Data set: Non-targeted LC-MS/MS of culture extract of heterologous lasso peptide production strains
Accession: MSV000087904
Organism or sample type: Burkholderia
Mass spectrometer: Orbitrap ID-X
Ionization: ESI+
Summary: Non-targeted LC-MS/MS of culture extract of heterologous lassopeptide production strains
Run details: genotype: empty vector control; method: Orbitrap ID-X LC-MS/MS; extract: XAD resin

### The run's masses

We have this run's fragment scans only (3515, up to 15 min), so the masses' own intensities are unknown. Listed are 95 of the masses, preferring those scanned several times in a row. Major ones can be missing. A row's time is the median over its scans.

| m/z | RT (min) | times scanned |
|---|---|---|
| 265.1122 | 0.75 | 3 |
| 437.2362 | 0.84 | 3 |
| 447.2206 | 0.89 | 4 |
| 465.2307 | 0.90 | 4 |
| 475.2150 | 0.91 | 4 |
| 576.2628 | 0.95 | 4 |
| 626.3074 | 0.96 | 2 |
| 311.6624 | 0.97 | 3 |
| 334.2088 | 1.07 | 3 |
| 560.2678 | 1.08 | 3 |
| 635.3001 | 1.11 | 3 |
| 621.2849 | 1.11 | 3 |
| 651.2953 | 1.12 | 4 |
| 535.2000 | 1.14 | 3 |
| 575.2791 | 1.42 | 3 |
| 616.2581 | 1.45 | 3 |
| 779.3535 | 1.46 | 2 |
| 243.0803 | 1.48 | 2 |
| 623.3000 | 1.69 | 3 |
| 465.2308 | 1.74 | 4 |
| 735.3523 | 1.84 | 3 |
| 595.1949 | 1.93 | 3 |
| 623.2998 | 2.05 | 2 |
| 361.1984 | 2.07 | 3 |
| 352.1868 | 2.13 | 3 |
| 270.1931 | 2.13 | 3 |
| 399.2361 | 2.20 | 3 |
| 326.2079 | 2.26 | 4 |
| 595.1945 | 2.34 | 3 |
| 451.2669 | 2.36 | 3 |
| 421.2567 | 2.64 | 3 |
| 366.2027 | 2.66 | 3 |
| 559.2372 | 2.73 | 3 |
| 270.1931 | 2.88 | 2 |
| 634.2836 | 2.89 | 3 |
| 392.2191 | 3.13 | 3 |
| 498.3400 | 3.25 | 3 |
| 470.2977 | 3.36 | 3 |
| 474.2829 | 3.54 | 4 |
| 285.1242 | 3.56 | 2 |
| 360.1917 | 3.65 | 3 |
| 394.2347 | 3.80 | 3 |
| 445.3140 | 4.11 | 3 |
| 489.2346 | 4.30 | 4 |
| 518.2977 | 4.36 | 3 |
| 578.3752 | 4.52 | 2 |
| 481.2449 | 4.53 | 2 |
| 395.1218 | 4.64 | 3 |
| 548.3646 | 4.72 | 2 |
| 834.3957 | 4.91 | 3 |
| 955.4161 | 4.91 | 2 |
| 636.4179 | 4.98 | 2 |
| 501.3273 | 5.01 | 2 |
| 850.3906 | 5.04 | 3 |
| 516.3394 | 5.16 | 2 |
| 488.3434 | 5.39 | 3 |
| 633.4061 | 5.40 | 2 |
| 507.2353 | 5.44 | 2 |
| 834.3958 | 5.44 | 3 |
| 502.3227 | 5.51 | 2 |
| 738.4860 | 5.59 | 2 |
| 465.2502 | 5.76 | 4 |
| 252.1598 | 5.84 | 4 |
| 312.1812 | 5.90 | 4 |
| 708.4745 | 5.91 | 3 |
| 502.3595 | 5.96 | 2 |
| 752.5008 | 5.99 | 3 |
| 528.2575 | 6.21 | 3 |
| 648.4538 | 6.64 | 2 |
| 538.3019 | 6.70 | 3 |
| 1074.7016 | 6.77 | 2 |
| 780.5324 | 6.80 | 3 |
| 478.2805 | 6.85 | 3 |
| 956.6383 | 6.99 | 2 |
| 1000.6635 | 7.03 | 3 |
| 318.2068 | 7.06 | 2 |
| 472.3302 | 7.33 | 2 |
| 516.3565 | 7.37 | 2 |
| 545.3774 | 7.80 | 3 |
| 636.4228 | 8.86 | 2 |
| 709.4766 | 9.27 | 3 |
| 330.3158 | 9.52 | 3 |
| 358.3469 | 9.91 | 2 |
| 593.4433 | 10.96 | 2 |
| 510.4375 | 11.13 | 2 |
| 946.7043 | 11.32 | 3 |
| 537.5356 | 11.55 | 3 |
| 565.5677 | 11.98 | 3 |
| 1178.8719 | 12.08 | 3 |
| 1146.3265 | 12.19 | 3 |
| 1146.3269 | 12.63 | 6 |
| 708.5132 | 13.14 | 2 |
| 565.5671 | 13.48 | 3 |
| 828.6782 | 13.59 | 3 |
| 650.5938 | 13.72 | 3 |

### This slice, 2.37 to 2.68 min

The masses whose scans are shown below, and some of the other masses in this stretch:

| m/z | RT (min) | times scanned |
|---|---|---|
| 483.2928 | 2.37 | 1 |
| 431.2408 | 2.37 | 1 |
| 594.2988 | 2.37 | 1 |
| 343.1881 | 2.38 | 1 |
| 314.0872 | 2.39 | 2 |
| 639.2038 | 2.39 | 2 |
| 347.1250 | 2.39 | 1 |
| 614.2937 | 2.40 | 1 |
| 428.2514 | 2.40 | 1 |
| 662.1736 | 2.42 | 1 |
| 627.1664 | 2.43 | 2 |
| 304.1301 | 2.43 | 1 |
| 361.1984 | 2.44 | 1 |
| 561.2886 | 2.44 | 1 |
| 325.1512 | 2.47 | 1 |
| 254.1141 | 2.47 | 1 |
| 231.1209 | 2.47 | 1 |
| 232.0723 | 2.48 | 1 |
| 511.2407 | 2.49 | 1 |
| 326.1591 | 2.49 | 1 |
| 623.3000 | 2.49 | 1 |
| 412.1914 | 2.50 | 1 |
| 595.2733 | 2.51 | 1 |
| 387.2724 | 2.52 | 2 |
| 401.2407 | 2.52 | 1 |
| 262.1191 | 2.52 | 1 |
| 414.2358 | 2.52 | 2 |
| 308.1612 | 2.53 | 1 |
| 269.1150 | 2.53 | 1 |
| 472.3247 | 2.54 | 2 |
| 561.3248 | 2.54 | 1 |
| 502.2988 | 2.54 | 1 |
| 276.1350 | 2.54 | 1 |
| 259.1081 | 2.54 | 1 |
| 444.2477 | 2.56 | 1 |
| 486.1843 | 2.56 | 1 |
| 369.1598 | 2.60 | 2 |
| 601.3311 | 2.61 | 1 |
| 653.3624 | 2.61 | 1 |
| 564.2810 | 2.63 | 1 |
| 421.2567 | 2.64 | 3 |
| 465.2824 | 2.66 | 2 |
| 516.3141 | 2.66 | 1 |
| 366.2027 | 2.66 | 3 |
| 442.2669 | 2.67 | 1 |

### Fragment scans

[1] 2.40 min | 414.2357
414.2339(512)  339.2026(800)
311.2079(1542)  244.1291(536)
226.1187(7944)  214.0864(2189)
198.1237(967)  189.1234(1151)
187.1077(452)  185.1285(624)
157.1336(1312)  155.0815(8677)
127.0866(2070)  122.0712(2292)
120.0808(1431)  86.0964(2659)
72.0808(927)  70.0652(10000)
Likely formula C18H31N5O6 ([M+H]+, ion C18H32N5O6+).

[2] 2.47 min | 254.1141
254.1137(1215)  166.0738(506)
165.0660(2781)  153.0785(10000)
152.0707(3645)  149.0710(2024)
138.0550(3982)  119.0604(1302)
Composition C11H16N3O4+; not identified further. Class: Pyridines and derivatives.

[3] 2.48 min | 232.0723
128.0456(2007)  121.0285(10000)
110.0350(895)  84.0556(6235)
Likely formula C11H9N3O3 ([M+H]+, ion C11H10N3O3+).

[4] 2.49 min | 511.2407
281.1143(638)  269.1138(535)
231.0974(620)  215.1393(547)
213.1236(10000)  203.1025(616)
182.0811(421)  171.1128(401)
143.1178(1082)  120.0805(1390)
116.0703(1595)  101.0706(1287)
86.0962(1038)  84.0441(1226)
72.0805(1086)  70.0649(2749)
Likely formula C23H34N4O9 ([M+H]+, ion C23H35N4O9+). Class: Polypeptides. This scan alone may not settle the call.

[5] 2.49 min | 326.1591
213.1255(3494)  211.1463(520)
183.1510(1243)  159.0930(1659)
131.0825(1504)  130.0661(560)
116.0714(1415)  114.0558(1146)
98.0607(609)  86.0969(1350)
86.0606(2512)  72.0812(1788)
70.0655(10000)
[M+Na]+ of C15H21N5O2; a weak lead is N=C(N)NCCCC1NC(=O)C(Cc2ccccc2)NC1=O or something close to it. Class: Carboxylic acids and derivatives. This ion alone may not settle the call.

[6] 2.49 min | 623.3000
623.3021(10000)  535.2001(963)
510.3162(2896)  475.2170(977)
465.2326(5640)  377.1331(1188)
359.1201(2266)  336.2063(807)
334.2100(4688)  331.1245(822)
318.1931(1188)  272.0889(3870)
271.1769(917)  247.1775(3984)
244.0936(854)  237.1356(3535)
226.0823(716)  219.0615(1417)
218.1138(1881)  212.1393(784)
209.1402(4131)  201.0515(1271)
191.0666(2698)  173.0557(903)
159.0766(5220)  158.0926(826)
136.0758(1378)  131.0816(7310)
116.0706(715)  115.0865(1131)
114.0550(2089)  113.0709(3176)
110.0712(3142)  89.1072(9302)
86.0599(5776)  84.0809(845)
Likely formula C23H42N8O12 ([M+H]+, ion C23H43N8O12+). Class: Carboxylic acids and derivatives.
Chance of each structure for C23H42N8O12 [M+H]+: Malleobactin X, NCCCCNC(=O)C(CCCN(O)C=O)NC(=O)C(CO)NC(=O)C(NC(=O)C(N)CCCN(O)C=O)C(O)C(=O)O, p=18% | Malleobactin B, NCCCCNC(=O)C(CCCN(O)C=O)NC(=O)C(CO)NC(=O)C(NC(=O)C(CCCNO)NC=O)C(O)C(=O)O, p=15% | other, p=67%

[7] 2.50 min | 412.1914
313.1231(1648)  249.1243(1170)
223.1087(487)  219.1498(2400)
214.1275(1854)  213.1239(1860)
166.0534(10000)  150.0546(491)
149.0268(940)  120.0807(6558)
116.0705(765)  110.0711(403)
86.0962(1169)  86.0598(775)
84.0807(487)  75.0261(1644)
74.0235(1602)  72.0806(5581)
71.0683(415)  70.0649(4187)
Low-mass fragments fit 120.0807 C8H10N+, 86.0962 C5H12N+, 74.0235 C2H4NO2+, 72.0806 C4H10N+, 70.0649 C4H8N+. Possible markers: 120.0807 (phenylalanine immonium), 70.0649 (proline immonium). Formula candidates: C19H30N3O5S+, score 0.12.

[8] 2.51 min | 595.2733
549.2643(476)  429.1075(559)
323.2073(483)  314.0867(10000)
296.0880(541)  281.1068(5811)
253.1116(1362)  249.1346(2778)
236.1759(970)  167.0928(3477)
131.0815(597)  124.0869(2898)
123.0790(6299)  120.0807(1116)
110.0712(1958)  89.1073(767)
Best ion formula, uncertain: C26H39N6O10+. This ion alone may not settle the call.

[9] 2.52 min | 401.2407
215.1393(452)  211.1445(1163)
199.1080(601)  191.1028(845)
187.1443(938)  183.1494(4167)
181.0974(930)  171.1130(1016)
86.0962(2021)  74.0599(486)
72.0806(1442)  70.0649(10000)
Likely formula C18H32N4O6 ([M+H]+, ion C18H33N4O6+). Class: Polypeptides.
Chance of each structure for C18H32N4O6 [M+H]+: CC(C)CC(NC(=O)C1CCCN1C(=O)C(N)C(C)O)C(=O)NC(C)C(=O)O (in silico), p=7% | CCC(C)C(NC(=O)C1CCCN1C(=O)C(N)C(C)O)C(=O)NC(C)C(=O)O (in silico), p=7% | other, p=86%

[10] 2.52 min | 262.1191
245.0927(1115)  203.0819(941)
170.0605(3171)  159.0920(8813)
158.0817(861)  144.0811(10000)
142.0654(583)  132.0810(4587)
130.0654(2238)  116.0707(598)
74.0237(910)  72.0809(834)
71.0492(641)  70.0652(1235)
Level 2: Trp-gly | C13H15N3O3 | [M+H]+ | NC(Cc1c[nH]c2ccccc12)C(=O)NCC(=O)O. Compound class: Organic acids and derivatives / Carboxylic acids and derivatives.

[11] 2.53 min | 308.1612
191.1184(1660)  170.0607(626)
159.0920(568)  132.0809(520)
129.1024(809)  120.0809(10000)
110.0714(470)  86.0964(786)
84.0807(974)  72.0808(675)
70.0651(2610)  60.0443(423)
Best ion formula, uncertain: C15H22N3O4+. This ion alone may not settle the call.

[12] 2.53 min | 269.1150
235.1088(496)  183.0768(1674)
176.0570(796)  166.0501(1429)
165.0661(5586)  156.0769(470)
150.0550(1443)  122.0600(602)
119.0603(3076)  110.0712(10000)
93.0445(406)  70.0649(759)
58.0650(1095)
Likely formula C13H12N6O ([M+H]+, ion C13H13N6O+). Class: Pteridines and derivatives. This scan alone may not settle the call.

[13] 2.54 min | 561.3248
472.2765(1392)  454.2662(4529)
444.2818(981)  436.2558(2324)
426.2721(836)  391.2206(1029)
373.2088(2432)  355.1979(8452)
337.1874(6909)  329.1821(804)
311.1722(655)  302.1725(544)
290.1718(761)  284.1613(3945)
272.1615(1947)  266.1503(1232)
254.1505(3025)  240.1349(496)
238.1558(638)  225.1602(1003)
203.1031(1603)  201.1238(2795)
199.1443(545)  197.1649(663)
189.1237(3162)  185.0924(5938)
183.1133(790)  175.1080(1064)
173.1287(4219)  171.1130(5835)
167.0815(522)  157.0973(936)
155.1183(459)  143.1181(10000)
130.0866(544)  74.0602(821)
Best ion formula, uncertain: C24H45N6O9+.

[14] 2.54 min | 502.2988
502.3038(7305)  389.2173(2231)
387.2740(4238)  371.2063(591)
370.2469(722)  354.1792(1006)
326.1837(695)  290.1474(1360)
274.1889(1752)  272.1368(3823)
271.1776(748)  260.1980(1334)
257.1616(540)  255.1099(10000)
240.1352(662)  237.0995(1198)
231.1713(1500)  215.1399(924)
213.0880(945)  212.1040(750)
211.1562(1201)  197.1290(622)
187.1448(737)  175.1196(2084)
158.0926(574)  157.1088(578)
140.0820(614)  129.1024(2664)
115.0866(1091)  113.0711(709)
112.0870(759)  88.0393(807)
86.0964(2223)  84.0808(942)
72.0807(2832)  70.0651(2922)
Low-mass fragments fit 129.1024 C6H13N2O+, 115.0866 C5H11N2O+, 86.0964 C5H12N+, 72.0807 C4H10N+, 70.0651 C4H8N+. Possible markers: 86.0964 (leucine or isoleucine immonium), 70.0651 (proline immonium).

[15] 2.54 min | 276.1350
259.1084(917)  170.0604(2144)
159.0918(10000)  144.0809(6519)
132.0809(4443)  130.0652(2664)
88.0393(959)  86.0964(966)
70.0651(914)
[M+H]+ of C14H17N3O3; a weak lead is tryptophylalanine, CC(NC(=O)C(N)Cc1c[nH]c2ccccc12)C(=O)O or something close to it. Class: Carboxylic acids and derivatives.

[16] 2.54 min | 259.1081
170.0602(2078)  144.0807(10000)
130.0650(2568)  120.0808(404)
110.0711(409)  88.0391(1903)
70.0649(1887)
Appears at about the same time as scan 15, and the two masses fit one molecule, C14H17N3O3, as [M+H]+ there and [M+H-NH3]+ here. That would make the ion C14H15N2O3+.

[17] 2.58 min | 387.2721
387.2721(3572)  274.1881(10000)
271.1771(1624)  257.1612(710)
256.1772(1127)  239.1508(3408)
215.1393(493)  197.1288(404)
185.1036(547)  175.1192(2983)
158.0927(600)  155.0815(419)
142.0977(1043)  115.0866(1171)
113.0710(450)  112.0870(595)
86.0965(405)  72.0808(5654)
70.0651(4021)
Composition C17H35N6O4+; not identified further. Class: Polypeptides.

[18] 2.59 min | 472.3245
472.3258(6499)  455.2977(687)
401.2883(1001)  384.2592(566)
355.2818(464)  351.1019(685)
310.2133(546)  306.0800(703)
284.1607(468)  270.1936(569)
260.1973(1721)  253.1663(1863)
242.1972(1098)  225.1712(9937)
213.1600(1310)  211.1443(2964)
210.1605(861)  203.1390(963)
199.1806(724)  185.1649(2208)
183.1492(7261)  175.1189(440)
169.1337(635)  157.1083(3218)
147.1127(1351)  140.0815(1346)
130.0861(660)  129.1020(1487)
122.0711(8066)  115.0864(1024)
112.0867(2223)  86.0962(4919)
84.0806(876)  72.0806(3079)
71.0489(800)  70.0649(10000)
Likely formula C21H41N7O5 ([M+H]+, ion C21H42N7O5+).

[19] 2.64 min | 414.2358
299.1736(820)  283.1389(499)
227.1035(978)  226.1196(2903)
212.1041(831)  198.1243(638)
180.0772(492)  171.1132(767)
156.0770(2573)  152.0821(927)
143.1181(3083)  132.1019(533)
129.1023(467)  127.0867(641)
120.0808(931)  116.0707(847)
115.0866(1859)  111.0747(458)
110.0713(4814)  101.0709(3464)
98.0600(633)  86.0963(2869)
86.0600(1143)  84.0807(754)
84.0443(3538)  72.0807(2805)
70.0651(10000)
Best ion formula, uncertain: C18H32N5O6+.
Chance of each structure for C18H31N5O6 [M+H]+: CCC(C)C(NC(=O)CNC(=O)C(CCC(N)=O)NC(=O)C1CCCN1)C(=O)O (in silico), p=10% | other, p=90%

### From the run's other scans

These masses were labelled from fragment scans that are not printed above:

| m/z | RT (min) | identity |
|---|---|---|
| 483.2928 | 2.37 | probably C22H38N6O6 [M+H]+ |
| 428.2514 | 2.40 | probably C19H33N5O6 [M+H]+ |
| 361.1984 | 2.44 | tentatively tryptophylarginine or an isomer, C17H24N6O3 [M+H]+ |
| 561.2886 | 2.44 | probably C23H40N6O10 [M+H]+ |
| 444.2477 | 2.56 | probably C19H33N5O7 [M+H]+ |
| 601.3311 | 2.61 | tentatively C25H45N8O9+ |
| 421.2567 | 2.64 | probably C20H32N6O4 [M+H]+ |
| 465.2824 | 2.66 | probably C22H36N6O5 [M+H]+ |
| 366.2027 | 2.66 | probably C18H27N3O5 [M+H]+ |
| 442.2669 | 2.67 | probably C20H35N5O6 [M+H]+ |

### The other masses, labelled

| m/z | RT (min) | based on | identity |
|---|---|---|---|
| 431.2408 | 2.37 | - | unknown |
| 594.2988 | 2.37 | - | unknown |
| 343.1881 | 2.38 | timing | probably [M+H-H2O]+ of the molecule that gives 361.1984 (tentatively tryptophylarginine or an isomer) |
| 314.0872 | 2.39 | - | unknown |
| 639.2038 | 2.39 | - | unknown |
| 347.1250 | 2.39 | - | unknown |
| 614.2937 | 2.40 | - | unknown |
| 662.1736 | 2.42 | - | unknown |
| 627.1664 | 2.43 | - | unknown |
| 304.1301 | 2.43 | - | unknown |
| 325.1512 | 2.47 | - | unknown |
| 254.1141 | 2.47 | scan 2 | C11H16N3O4+ |
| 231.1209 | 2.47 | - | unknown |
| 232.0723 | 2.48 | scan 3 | probably C11H9N3O3 [M+H]+ |
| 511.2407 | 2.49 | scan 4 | probably C23H34N4O9 [M+H]+ |
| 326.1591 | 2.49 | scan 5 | tentatively N=C(N)NCCCC1NC(=O)C(Cc2ccccc2)NC1=O or an isomer, C15H21N5O2 [M+Na]+ |
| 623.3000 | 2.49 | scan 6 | probably C23H42N8O12 [M+H]+ |
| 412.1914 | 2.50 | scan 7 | unknown |
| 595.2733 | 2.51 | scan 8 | tentatively C26H39N6O10+ |
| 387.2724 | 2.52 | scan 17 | C17H35N6O4+ |
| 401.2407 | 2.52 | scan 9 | probably C18H32N4O6 [M+H]+ |
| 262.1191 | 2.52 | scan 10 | putatively Trp-gly, C13H15N3O3 [M+H]+ |
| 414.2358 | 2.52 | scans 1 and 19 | probably C18H31N5O6 [M+H]+ |
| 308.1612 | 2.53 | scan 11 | tentatively C15H22N3O4+ |
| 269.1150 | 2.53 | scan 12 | probably C13H12N6O [M+H]+ |
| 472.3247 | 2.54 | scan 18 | probably C21H41N7O5 [M+H]+ |
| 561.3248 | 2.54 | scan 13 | tentatively C24H45N6O9+ |
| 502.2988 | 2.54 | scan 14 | unknown |
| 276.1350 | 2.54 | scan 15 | tentatively tryptophylalanine or an isomer, C14H17N3O3 [M+H]+ |
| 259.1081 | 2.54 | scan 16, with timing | probably [M+H-NH3]+ of the molecule that gives 276.1350 (tentatively tryptophylalanine or an isomer) |
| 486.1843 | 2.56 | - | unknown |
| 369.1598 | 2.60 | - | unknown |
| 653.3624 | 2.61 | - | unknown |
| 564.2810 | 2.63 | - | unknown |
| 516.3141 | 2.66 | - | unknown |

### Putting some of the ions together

- At 2.44 min, 2 masses probably come from one molecule, tentatively tryptophylarginine or an isomer (C17H24N6O3): 361.1984 [M+H]+ and 343.1881 [M+H-H2O]+.
- At 2.54 min, 2 masses probably come from one molecule, tentatively tryptophylalanine or an isomer (C14H17N3O3): 276.1350 [M+H]+ and 259.1081 [M+H-NH3]+.